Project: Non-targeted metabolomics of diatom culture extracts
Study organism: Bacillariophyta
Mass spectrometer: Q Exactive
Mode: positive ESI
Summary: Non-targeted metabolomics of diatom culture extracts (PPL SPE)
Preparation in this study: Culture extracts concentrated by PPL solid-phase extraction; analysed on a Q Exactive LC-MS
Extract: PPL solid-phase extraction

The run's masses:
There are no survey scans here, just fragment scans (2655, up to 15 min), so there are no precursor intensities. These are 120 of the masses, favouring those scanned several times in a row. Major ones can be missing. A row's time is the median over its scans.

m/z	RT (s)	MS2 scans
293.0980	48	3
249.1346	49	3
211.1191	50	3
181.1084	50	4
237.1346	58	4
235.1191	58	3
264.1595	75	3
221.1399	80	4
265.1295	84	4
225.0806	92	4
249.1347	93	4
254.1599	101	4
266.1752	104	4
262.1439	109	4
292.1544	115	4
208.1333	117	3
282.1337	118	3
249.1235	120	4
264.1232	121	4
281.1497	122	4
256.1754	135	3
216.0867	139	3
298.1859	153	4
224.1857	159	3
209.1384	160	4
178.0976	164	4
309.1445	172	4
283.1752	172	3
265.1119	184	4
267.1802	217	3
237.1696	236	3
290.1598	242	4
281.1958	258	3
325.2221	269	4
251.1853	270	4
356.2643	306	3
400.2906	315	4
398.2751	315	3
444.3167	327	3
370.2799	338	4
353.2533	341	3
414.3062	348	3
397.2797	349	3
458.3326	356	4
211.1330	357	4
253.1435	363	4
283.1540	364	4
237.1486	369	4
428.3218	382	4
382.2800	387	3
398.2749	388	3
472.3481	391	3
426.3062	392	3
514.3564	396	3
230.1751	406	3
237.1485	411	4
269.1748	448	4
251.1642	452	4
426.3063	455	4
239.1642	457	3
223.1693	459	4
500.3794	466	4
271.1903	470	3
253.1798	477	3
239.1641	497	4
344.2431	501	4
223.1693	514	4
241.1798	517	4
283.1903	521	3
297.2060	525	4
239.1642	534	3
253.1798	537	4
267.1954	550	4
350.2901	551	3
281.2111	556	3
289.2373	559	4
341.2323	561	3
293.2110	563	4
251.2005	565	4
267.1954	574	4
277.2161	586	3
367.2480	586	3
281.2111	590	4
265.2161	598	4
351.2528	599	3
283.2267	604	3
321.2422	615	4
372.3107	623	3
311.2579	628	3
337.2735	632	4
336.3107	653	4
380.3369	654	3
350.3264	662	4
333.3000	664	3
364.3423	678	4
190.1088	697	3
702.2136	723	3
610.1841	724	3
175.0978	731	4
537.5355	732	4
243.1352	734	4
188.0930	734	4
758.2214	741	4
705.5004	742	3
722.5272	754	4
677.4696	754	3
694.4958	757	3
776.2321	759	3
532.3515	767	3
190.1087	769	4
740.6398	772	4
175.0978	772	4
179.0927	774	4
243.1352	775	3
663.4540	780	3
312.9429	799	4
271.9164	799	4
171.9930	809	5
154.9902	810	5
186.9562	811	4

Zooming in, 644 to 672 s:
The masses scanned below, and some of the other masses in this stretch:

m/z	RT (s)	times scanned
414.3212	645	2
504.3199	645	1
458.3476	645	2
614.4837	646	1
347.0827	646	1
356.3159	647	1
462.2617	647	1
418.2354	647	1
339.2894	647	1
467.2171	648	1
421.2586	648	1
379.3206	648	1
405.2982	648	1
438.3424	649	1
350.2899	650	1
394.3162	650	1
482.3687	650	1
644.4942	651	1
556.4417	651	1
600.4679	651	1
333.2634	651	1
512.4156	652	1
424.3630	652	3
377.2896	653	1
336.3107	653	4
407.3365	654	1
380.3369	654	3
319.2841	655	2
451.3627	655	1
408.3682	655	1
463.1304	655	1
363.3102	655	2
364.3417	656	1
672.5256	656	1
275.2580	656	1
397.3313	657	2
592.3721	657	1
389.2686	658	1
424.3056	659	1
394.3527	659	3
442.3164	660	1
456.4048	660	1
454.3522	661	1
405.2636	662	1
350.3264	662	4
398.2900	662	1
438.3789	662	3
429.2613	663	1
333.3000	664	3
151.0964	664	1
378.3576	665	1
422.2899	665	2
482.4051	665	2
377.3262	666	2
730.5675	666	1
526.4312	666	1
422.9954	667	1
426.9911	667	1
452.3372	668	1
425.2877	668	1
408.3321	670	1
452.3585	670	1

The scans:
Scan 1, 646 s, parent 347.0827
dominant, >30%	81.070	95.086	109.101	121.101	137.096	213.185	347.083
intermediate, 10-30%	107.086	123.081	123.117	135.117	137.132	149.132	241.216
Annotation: Fragments with one fitting formula: 137.132 C10H17+, 137.096 C9H13O+, 135.117 C10H15+, 123.117 C9H15+, 109.101 C8H13+, 107.086 C8H11+, 95.086 C7H11+, 81.070 C6H9+.

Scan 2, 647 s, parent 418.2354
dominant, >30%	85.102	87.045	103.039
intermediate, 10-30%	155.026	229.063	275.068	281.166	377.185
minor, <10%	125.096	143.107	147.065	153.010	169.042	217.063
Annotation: Candidate ion formulas, none certain: C20H37NO6P+, score 0.59. The first would be C20H36NO6P as [M+H]+. Assuming C20H37NO6P+: fragments: 275.068 C11H16O6P+, 229.063 C10H14O4P+, 217.063 C9H14O4P+, 143.107 C8H15O2+, 125.096 C8H13O+, 103.039 C4H7O3+, 87.045 C4H7O2+, 85.102 C6H13+.

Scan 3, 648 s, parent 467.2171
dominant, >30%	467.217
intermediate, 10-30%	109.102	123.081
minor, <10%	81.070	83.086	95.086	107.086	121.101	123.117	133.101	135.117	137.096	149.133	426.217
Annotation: Fragments with one fitting formula: 149.133 C11H17+, 137.096 C9H13O+, 135.117 C10H15+, 133.101 C10H13+, 123.117 C9H15+, 109.102 C8H13+, 107.086 C8H11+, 95.086 C7H11+, 83.086 C6H11+, 81.070 C6H9+. Candidate ion formulas, none certain: C26H31N2O6+, score 0.28.

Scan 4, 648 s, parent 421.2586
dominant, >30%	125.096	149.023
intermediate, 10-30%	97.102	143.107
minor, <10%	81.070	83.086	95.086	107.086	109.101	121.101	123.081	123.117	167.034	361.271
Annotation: Ion formula probably C24H37O6+. Estimated probability 0.81.
Fragment ions: 83.086 = C6H11+; 95.086 = C7H11+; 97.102 = C7H13+; 107.086 = C8H11+; 109.101 = C8H13+; 123.117 = C9H15+; 125.096 = C8H13O+; 143.107 = C8H15O2+; 149.023 = C8H5O3+; 167.034 = C8H7O4+

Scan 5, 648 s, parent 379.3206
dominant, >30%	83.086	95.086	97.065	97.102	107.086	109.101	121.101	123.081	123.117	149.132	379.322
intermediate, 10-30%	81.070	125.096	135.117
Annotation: The ion is C24H43O3+. Estimated probability 0.95.
Fragment ions: 81.070 = C6H9+; 83.086 = C6H11+; 95.086 = C7H11+; 97.065 = C6H9O+; 97.102 = C7H13+; 107.086 = C8H11+; 109.101 = C8H13+; 123.117 = C9H15+; 125.096 = C8H13O+; 135.117 = C10H15+; 149.132 = C11H17+; 379.322 = C24H43O3+ (precursor)

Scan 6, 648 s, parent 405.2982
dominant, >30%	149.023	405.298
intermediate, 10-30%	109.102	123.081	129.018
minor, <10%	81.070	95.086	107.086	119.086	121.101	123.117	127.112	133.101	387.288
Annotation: Ion formula probably C23H42NaO4+. This ion alone may not settle the call. Estimated probability 0.62.
Fragment ions: 81.070 = C6H9+; 95.086 = C7H11+; 107.086 = C8H11+; 109.102 = C8H13+; 119.086 = C9H11+; 123.117 = C9H15+; 127.112 = C8H15O+; 129.018 = C5H5O4+; 133.101 = C10H13+; 387.288 = C23H40NaO3+ loss of H2O; 405.298 = C23H42NaO4+ (precursor)

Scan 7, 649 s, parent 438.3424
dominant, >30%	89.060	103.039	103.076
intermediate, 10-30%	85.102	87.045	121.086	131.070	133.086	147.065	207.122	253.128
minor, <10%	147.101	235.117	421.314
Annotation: C22H48NO7+; most likely C22H44O7 as [M+NH4]+. No structure assigned. Estimated probability 0.99.
Possible structures for C22H44O7 [M+NH4]+ (probability): 49% 3,6,9,12,15-Pentaoxaheptacosanoicacid, CCCCCCCCCCCCOCCOCCOCCOCCOCC(=O)O; 51% something else
Fragment ions: 85.102 = C6H13+; 87.045 = C4H7O2+; 89.060 = C4H9O2+; 103.039 = C4H7O3+; 103.076 = C5H11O2+; 131.070 = C6H11O3+; 133.086 = C6H13O3+; 147.065 = C6H11O4+; 147.101 = C7H15O3+; 207.122 = C9H19O5+; 235.117 = C10H19O6+; 253.128 = C10H21O7+ loss of C12H27N

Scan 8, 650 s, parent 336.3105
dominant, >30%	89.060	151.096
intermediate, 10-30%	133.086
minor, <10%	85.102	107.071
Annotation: Likely Triethylene Glycol Monododecyl Ether, CCCCCCCCCCCCOCCOCCOCCO or a close isomer (C18H38O4, [M+NH4]+). Estimated probability 0.71. Likely class: Organooxygen compounds.
Fragment ions: 107.071 = C4H11O3+; 151.096 = C6H15O4+ loss of C12H27N

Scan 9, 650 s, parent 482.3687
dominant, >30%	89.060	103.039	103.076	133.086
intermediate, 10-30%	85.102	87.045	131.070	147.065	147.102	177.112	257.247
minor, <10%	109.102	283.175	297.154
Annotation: C24H52NO8+; most likely C24H48O8 as [M+NH4]+. No structure assigned. Estimated probability 0.79.
Possible structures for C24H48O8 [M+NH4]+ (probability): 24% 3,6,9,12,15,18-Hexaoxatriacontanoic acid, CCCCCCCCCCCCOCCOCCOCCOCCOCCOCC(=O)O; 76% something else
Fragment ions: 85.102 = C6H13+; 87.045 = C4H7O2+; 89.060 = C4H9O2+; 103.039 = C4H7O3+; 103.076 = C5H11O2+; 109.102 = C8H13+; 131.070 = C6H11O3+; 133.086 = C6H13O3+; 147.065 = C6H11O4+; 147.102 = C7H15O3+; 177.112 = C8H17O4+; 257.247 = C16H33O2+; 283.175 = C12H27O7+ loss of C12H25NO; 297.154 = C12H25O8+ loss of C12H27N

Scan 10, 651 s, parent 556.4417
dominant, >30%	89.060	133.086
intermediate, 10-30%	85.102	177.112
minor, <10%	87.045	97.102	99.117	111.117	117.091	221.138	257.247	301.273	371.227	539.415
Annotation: Tentatively Octaethylene glycol monododecyl ether, CCCCCCCCCCCCOCCOCCOCCOCCOCCOCCOCCOCCO or a related isomer (C28H58O9, [M+NH4]+). Estimated probability 0.58. Likely class: Organooxygen compounds.
Fragment ions: 85.102 = C6H13+; 87.045 = C4H7O2+; 89.060 = C4H9O2+; 97.102 = C7H13+; 117.091 = C6H13O2+; 133.086 = C6H13O3+; 177.112 = C8H17O4+; 257.247 = C16H33O2+; 301.273 = C18H37O3+; 371.227 = C16H35O9+ loss of C12H27N; 539.415 = C28H59O9+ loss of NH3

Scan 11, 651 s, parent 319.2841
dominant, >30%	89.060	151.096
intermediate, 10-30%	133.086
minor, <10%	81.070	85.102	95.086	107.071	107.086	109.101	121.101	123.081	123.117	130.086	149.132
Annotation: Comes out with scan 8, and together they fit one molecule, C18H38O4, as [M+NH4]+ there and [M+H]+ here. Level 2: Triethylene Glycol Monododecyl Ether | C18H38O4 | [M+H]+ | CCCCCCCCCCCCOCCOCCOCCO Chain, branch and double-bond positions are not determined.
Fragment ions: 85.102 = C6H13+; 107.071 = C4H11O3+; 151.096 = C6H15O4+ loss of C12H24

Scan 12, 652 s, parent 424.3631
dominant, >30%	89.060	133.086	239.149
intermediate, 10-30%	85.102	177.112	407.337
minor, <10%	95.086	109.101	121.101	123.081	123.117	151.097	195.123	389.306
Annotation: Likely Laureth-5, CCCCCCCCCCCCOCCOCCOCCOCCOCCO or a close isomer (C22H46O6, [M+NH4]+). Estimated probability 0.80. Likely class: Organooxygen compounds.
Fragment ions: 85.102 = C6H13+; 109.101 = C8H13+; 151.097 = C6H15O4+; 195.123 = C8H19O5+; 239.149 = C10H23O6+ loss of C12H27N; 407.337 = C22H47O6+ loss of NH3

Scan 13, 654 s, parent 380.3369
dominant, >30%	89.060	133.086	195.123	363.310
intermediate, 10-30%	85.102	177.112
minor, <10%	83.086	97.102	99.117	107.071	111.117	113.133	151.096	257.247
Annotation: Likely 3,6,9,12-Tetraoxatetracosan-1-ol, CCCCCCCCCCCCOCCOCCOCCOCCO or a close isomer (C20H42O5, [M+NH4]+). Estimated probability 0.83. Likely class: Organooxygen compounds.
Fragment ions: 85.102 = C6H13+; 107.071 = C4H11O3+; 151.096 = C6H15O4+; 195.123 = C8H19O5+ loss of C12H27N; 363.310 = C20H43O5+ loss of NH3

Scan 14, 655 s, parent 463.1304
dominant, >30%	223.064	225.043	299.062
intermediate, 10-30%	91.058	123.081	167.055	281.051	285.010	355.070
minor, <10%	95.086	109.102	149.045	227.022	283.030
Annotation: Fragments with one fitting formula: 149.045 C5H9O5+, 109.102 C8H13+, 95.086 C7H11+.

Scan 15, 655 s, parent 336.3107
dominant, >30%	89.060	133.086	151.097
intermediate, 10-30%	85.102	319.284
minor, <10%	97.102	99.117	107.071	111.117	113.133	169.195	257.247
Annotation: Likely Triethylene Glycol Monododecyl Ether, CCCCCCCCCCCCOCCOCCOCCO or a close isomer (C18H38O4, [M+NH4]+). Estimated probability 0.72. Likely class: Organooxygen compounds.
Fragment ions: 85.102 = C6H13+; 107.071 = C4H11O3+; 151.097 = C6H15O4+ loss of C12H27N; 319.284 = C18H39O4+ loss of NH3

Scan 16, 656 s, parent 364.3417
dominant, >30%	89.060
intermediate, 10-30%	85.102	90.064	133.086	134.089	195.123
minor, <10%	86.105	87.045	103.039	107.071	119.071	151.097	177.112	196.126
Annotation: Tentatively 2-[2-(2-tetradecoxyethoxy)ethoxy]ethanol, CCCCCCCCCCCCCCOCCOCCOCCO or a related isomer (C20H42O4, [M+NH4]+). Estimated probability 0.51. Likely class: Organooxygen compounds.
Fragment ions: 85.102 = C6H13+; 87.045 = C4H7O2+; 103.039 = C4H7O3+; 107.071 = C4H11O3+; 119.071 = C5H11O3+; 151.097 = C6H15O4+

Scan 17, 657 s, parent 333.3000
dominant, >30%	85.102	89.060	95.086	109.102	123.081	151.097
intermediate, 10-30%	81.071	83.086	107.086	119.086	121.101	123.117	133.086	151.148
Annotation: Tentatively 2-[2-(2-tridecoxyethoxy)ethoxy]ethanol, CCCCCCCCCCCCCOCCOCCOCCO or a related isomer (C19H40O4, [M+H]+). Estimated probability 0.51. Likely class: Organooxygen compounds.
Possible structures for C19H40O4 [M+H]+ (probability): 17% 2-[2-(2-tridecoxyethoxy)ethoxy]ethanol, CCCCCCCCCCCCCOCCOCCOCCO; 83% something else
Fragment ions: 81.071 = C6H9+; 83.086 = C6H11+; 85.102 = C6H13+; 95.086 = C7H11+; 107.086 = C8H11+; 109.102 = C8H13+; 119.086 = C9H11+; 123.117 = C9H15+; 151.097 = C6H15O4+ loss of C13H26; 151.148 = C11H19+

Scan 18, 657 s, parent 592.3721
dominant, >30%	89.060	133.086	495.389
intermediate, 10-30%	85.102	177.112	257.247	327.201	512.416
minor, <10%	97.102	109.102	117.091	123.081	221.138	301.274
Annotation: Tentatively CCCCCCCCCCCCOCCOCCOCCOCCOCCOCCOCCOS(=O)(=O)O or a related isomer (C26H54O11S, [M+NH4]+). Estimated probability 0.57. Likely class: Organic sulfuric acids and derivatives.
Fragment ions: 85.102 = C6H13+; 89.060 = C4H9O2+; 97.102 = C7H13+; 109.102 = C8H13+; 117.091 = C6H13O2+; 133.086 = C6H13O3+; 177.112 = C8H17O4+; 221.138 = C10H21O5+; 257.247 = C16H33O2+; 301.274 = C18H37O3+; 327.201 = C14H31O8+; 495.389 = C26H55O8+ loss of H3NO3S

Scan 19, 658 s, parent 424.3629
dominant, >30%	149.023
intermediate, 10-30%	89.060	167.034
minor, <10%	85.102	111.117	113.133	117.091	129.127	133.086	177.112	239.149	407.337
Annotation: The ion is C22H50NO6+.

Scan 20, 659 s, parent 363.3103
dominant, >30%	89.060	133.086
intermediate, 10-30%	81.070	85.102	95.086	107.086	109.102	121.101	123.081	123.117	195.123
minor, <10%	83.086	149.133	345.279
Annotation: Appears at about the same time as scan 13, and the two masses fit one molecule, C20H42O5, as [M+NH4]+ there and [M+H]+ here. Tentatively 3,6,9,12-Tetraoxatetracosan-1-ol, CCCCCCCCCCCCOCCOCCOCCOCCO or a related isomer (C20H42O5, [M+H]+). Estimated probability 0.56. Likely class: Organooxygen compounds.
Possible structures for C20H42O5 [M+H]+ (probability): 29% 3,6,9,12-Tetraoxatetracosan-1-ol, CCCCCCCCCCCCOCCOCCOCCOCCO; 3% 2-[2-[2-[2-(3-methylundecoxy)ethoxy]ethoxy]ethoxy]ethanol, CCCCCCCCC(C)CCOCCOCCOCCOCCO; 68% something else
Fragment ions: 81.070 = C6H9+; 83.086 = C6H11+; 85.102 = C6H13+; 95.086 = C7H11+; 107.086 = C8H11+; 109.102 = C8H13+; 123.117 = C9H15+; 149.133 = C11H17+; 195.123 = C8H19O5+ loss of C12H24

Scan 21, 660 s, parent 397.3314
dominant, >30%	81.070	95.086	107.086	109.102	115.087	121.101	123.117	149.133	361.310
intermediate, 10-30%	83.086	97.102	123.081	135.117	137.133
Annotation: C24H45O4+; most likely C24H44O4 as [M+H]+. No structure assigned. Estimated probability 0.78.
Fragment ions: 81.070 = C6H9+; 83.086 = C6H11+; 95.086 = C7H11+; 97.102 = C7H13+; 107.086 = C8H11+; 109.102 = C8H13+; 123.117 = C9H15+; 135.117 = C10H15+; 137.133 = C10H17+; 149.133 = C11H17+; 361.310 = C24H41O2+ loss of 2 H2O

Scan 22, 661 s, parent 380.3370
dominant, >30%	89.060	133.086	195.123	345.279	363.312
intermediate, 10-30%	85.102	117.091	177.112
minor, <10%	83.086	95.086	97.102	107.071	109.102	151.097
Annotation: Likely 3,6,9,12-Tetraoxatetracosan-1-ol, CCCCCCCCCCCCOCCOCCOCCOCCO or a close isomer (C20H42O5, [M+NH4]+). Estimated probability 0.79. Likely class: Organooxygen compounds.
Fragment ions: 83.086 = C6H11+; 85.102 = C6H13+; 95.086 = C7H11+; 97.102 = C7H13+; 107.071 = C4H11O3+; 109.102 = C8H13+; 117.091 = C6H13O2+; 151.097 = C6H15O4+; 195.123 = C8H19O5+ loss of C12H27N; 363.312 = C20H43O5+ loss of NH3

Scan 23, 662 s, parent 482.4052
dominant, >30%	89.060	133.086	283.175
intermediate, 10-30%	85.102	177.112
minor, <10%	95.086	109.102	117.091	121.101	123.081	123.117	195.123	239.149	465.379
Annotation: C25H56NO7+; most likely C25H52O7 as [M+NH4]+. No structure assigned. Estimated probability 0.86. Likely class: Organooxygen compounds.
Possible structures for C25H52O7 [M+NH4]+ (probability): 27% CCCCCCCCCCCCCOCCOCCOCCOCCOCCOCCO; 8% CCCCCCCCCCCC(C)OCCOCCOCCOCCOCCOCCO (in silico); 65% something else
Fragment ions: 85.102 = C6H13+; 95.086 = C7H11+; 109.102 = C8H13+; 117.091 = C6H13O2+; 195.123 = C8H19O5+; 239.149 = C10H23O6+; 283.175 = C12H27O7+ loss of C13H29N; 465.379 = C25H53O7+ loss of NH3

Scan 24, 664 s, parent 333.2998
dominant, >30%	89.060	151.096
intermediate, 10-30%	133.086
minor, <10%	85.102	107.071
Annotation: Likely 2-[2-(2-tridecoxyethoxy)ethoxy]ethanol, CCCCCCCCCCCCCOCCOCCOCCO or a close isomer (C19H40O4, [M+H]+). Estimated probability 0.70. Likely class: Organooxygen compounds.
Fragment ions: 107.071 = C4H11O3+; 151.096 = C6H15O4+ loss of C13H26

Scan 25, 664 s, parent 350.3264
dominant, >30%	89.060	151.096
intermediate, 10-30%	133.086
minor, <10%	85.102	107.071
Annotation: Comes out with scan 24, and together they fit one molecule, C19H40O4, as [M+H]+ there and [M+NH4]+ here. Tentatively 2-[2-(2-tridecoxyethoxy)ethoxy]ethanol, CCCCCCCCCCCCCOCCOCCOCCO or a related isomer (C19H40O4, [M+NH4]+). Estimated probability 0.50. Likely class: Organooxygen compounds.
Fragment ions: 107.071 = C4H11O3+; 151.096 = C6H15O4+ loss of C13H29N

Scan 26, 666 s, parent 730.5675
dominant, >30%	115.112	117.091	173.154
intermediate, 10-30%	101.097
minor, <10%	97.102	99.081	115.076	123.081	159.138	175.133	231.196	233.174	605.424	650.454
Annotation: C37H80NO12+; most likely C37H76O12 as [M+NH4]+. No structure assigned. Estimated probability 0.90. Likely class: Organooxygen compounds.
Possible structures for C37H76O12 [M+NH4]+ (probability): 38% CCCCOCC(C)OCC(C)OCC(C)OCC(C)OCC(C)OCC(C)OCC(C)OCC(C)OCC(C)OCC(C)OCC(C)O; 13% CCCCOC(C)COC(C)COC(C)COC(C)COC(C)COC(C)COC(C)COC(C)COC(C)COC(C)COC(C)CO; 3% CCCCOCCCOCCCOCCCOCCCOCCCOCCCOCCCOCCCOCCCOCCCOCCCO; 46% something else
Fragment ions: 97.102 = C7H13+; 101.097 = C6H13O+; 115.076 = C6H11O2+; 115.112 = C7H15O+; 117.091 = C6H13O2+; 173.154 = C10H21O2+; 175.133 = C9H19O3+; 231.196 = C13H27O3+

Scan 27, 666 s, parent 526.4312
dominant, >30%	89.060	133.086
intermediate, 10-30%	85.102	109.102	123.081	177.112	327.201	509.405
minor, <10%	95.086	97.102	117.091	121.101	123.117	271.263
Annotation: C27H60NO8+; most likely C27H56O8 as [M+NH4]+. No structure assigned. Estimated probability 0.91. Likely class: Organooxygen compounds.
Possible structures for C27H56O8 [M+NH4]+ (probability): 19% CCCCCCCCCCCCCOCCOCCOCCOCCOCCOCCOCCO; 10% CCCCCCCCCCCC(C)OCCOCCOCCOCCOCCOCCOCCO (in silico); 71% something else
Fragment ions: 85.102 = C6H13+; 95.086 = C7H11+; 97.102 = C7H13+; 109.102 = C8H13+; 117.091 = C6H13O2+; 123.117 = C9H15+; 271.263 = C17H35O2+; 327.201 = C14H31O8+ loss of C13H29N; 509.405 = C27H57O8+ loss of NH3

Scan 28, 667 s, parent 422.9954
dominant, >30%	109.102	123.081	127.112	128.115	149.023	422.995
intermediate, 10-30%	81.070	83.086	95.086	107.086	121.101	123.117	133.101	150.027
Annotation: Fragments with one fitting formula: 133.101 C10H13+, 127.112 C8H15O+, 123.117 C9H15+, 109.102 C8H13+, 107.086 C8H11+, 95.086 C7H11+, 83.086 C6H11+, 81.070 C6H9+. Candidate ion formulas, none certain: C14H17BrClN2O6+, score 0.32.

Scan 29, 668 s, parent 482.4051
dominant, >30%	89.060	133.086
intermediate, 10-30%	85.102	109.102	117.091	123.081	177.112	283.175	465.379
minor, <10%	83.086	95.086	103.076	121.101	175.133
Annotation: C25H56NO7+; most likely C25H52O7 as [M+NH4]+. No structure assigned. Estimated probability 0.93. Likely class: Organooxygen compounds.
Fragment ions: 83.086 = C6H11+; 85.102 = C6H13+; 95.086 = C7H11+; 103.076 = C5H11O2+; 109.102 = C8H13+; 117.091 = C6H13O2+; 175.133 = C9H19O3+; 283.175 = C12H27O7+ loss of C13H29N; 465.379 = C25H53O7+ loss of NH3

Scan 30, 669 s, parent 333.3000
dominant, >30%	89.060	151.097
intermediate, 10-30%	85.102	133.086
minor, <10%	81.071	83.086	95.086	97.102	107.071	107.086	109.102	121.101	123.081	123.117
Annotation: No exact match. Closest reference: Triethylene Glycol Monododecyl Ether, CCCCCCCCCCCCOCCOCCOCCO ([M+H]+ 319.2843), shifted by +14.0157 (+CH2). So [M+H]+ of C19H40O4. The scaffold is a hypothesis.
Fragment ions: 85.102 = C6H13+; 97.102 = C7H13+; 107.071 = C4H11O3+; 151.097 = C6H15O4+ loss of C13H26

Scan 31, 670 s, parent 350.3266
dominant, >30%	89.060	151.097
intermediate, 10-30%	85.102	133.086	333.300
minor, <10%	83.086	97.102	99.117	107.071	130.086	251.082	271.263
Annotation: Elutes with scan 24, and together they fit one molecule, C19H40O4, as [M+H]+ there and [M+NH4]+ here. Tentatively 2-[2-(2-tridecoxyethoxy)ethoxy]ethanol, CCCCCCCCCCCCCOCCOCCOCCO or a related isomer (C19H40O4, [M+NH4]+). Estimated probability 0.58. Likely class: Organooxygen compounds.
Fragment ions: 85.102 = C6H13+; 107.071 = C4H11O3+; 151.097 = C6H15O4+ loss of C13H29N; 333.300 = C19H41O4+ loss of NH3

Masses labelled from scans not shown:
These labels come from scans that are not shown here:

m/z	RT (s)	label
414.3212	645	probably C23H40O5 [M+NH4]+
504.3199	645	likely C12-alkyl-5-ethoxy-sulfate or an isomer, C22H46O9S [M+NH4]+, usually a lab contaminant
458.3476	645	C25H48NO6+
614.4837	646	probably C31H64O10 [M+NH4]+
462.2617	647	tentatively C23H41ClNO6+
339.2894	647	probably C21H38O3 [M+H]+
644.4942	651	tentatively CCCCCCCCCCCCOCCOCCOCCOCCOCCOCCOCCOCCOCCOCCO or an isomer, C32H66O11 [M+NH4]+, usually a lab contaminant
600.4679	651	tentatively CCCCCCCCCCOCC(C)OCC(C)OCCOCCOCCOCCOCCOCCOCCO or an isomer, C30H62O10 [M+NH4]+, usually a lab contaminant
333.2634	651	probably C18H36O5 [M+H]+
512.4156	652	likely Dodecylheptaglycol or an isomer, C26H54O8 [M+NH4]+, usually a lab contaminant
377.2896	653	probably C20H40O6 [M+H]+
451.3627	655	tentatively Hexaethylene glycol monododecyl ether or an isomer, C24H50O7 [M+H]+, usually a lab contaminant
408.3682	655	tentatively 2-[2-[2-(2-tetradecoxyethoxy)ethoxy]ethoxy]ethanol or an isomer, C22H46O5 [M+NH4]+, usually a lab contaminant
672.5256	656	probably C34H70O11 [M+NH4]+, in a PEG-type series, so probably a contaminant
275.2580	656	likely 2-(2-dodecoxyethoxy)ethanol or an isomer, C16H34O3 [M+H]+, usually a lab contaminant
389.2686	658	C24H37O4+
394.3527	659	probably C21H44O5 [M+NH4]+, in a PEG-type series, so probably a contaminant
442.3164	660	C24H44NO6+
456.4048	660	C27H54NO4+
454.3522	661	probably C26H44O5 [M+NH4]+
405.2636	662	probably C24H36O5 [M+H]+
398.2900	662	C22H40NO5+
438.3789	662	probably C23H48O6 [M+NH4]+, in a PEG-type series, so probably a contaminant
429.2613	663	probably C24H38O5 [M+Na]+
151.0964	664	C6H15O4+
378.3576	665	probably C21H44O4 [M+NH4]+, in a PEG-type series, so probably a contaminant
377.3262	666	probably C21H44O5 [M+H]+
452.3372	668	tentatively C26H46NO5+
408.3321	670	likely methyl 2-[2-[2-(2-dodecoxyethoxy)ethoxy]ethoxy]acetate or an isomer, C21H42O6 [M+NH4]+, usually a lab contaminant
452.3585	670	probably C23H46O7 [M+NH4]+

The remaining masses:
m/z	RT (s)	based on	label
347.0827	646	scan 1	unassigned
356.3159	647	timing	probably [M+NH4]+ of the molecule that gives 339.2894 (C21H38O3)
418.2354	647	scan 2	unassigned
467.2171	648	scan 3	unassigned
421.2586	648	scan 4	tentatively C24H37O6+
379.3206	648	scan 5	C24H43O3+
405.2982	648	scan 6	tentatively C23H42NaO4+
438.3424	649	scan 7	probably C22H44O7 [M+NH4]+
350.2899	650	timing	probably [M+NH4]+ of the molecule that gives 333.2634 (C18H36O5)
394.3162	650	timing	probably [M+NH4]+ of the molecule that gives 377.2896 (C20H40O6)
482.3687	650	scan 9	probably C24H48O8 [M+NH4]+
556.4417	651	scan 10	tentatively Octaethylene glycol monododecyl ether or an isomer, C28H58O9 [M+NH4]+, usually a lab contaminant
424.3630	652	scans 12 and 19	likely Laureth-5 or an isomer, C22H46O6 [M+NH4]+, usually a lab contaminant
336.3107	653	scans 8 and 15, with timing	probably [M+NH4]+ of the molecule that gives 319.2841 (putatively Triethylene Glycol Monododecyl Ether or an isomer), usually a lab contaminant
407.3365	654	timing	probably [M+H]+ of the molecule that gives 424.3630 (likely Laureth-5 or an isomer), usually a lab contaminant
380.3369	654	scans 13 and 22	likely 3,6,9,12-Tetraoxatetracosan-1-ol or an isomer, C20H42O5 [M+NH4]+, usually a lab contaminant
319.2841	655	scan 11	putatively Triethylene Glycol Monododecyl Ether or an isomer, C18H38O4 [M+H]+, usually a lab contaminant
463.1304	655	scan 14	unassigned
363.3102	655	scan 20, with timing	probably [M+H]+ of the molecule that gives 380.3369 (likely 3,6,9,12-Tetraoxatetracosan-1-ol or an isomer), usually a lab contaminant
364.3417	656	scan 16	tentatively 2-[2-(2-tetradecoxyethoxy)ethoxy]ethanol or an isomer, C20H42O4 [M+NH4]+, usually a lab contaminant
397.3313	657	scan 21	probably C24H44O4 [M+H]+
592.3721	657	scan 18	tentatively CCCCCCCCCCCCOCCOCCOCCOCCOCCOCCOCCOS(=O)(=O)O or an isomer, C26H54O11S [M+NH4]+, usually a lab contaminant
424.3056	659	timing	probably [M+NH4]+ of the molecule that gives 429.2613 (C24H38O5)
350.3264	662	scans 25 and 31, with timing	probably [M+NH4]+ of the molecule that gives 333.3000 (likely 2-[2-(2-tridecoxyethoxy)ethoxy]ethanol or an isomer), usually a lab contaminant
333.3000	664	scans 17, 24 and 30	likely 2-[2-(2-tridecoxyethoxy)ethoxy]ethanol or an isomer, C19H40O4 [M+H]+, usually a lab contaminant
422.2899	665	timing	probably [M+NH4]+ of the molecule that gives 405.2636 (C24H36O5)
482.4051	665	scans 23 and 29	probably C25H52O7 [M+NH4]+, in a PEG-type series, so probably a contaminant
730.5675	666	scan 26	probably C37H76O12 [M+NH4]+
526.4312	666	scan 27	probably C27H56O8 [M+NH4]+, in a PEG-type series, so probably a contaminant
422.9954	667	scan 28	unassigned
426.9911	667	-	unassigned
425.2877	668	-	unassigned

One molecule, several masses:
- At 647 s, 2 masses probably come from one molecule, C21H38O3: 339.2894 [M+H]+ and 356.3159 [M+NH4]+.
- At 651 s, 2 masses probably come from one molecule, C18H36O5: 333.2634 [M+H]+ and 350.2899 [M+NH4]+.
- At 652 s, 2 masses probably come from one molecule, likely Laureth-5 or an isomer (C22H46O6), usually a lab contaminant: 424.3630 [M+NH4]+ and 407.3365 [M+H]+.
- At 653 s, 2 masses probably come from one molecule, C20H40O6: 377.2896 [M+H]+ and 394.3162 [M+NH4]+.
- At 654 s, 2 masses probably come from one molecule, likely 3,6,9,12-Tetraoxatetracosan-1-ol or an isomer (C20H42O5), usually a lab contaminant: 380.3369 [M+NH4]+ and 363.3102 [M+H]+.
- At 655 s, 2 masses probably come from one molecule, putatively Triethylene Glycol Monododecyl Ether or an isomer (C18H38O4), usually a lab contaminant: 319.2841 [M+H]+ and 336.3107 [M+NH4]+.
- At 662 s, 2 masses probably come from one molecule, C24H36O5: 405.2636 [M+H]+ and 422.2899 [M+NH4]+.
- At 663 s, 2 masses probably come from one molecule, C24H38O5: 429.2613 [M+Na]+ and 424.3056 [M+NH4]+.
- At 664 s, 2 masses probably come from one molecule, likely 2-[2-(2-tridecoxyethoxy)ethoxy]ethanol or an isomer (C19H40O4), usually a lab contaminant: 333.3000 [M+H]+ and 350.3264 [M+NH4]+.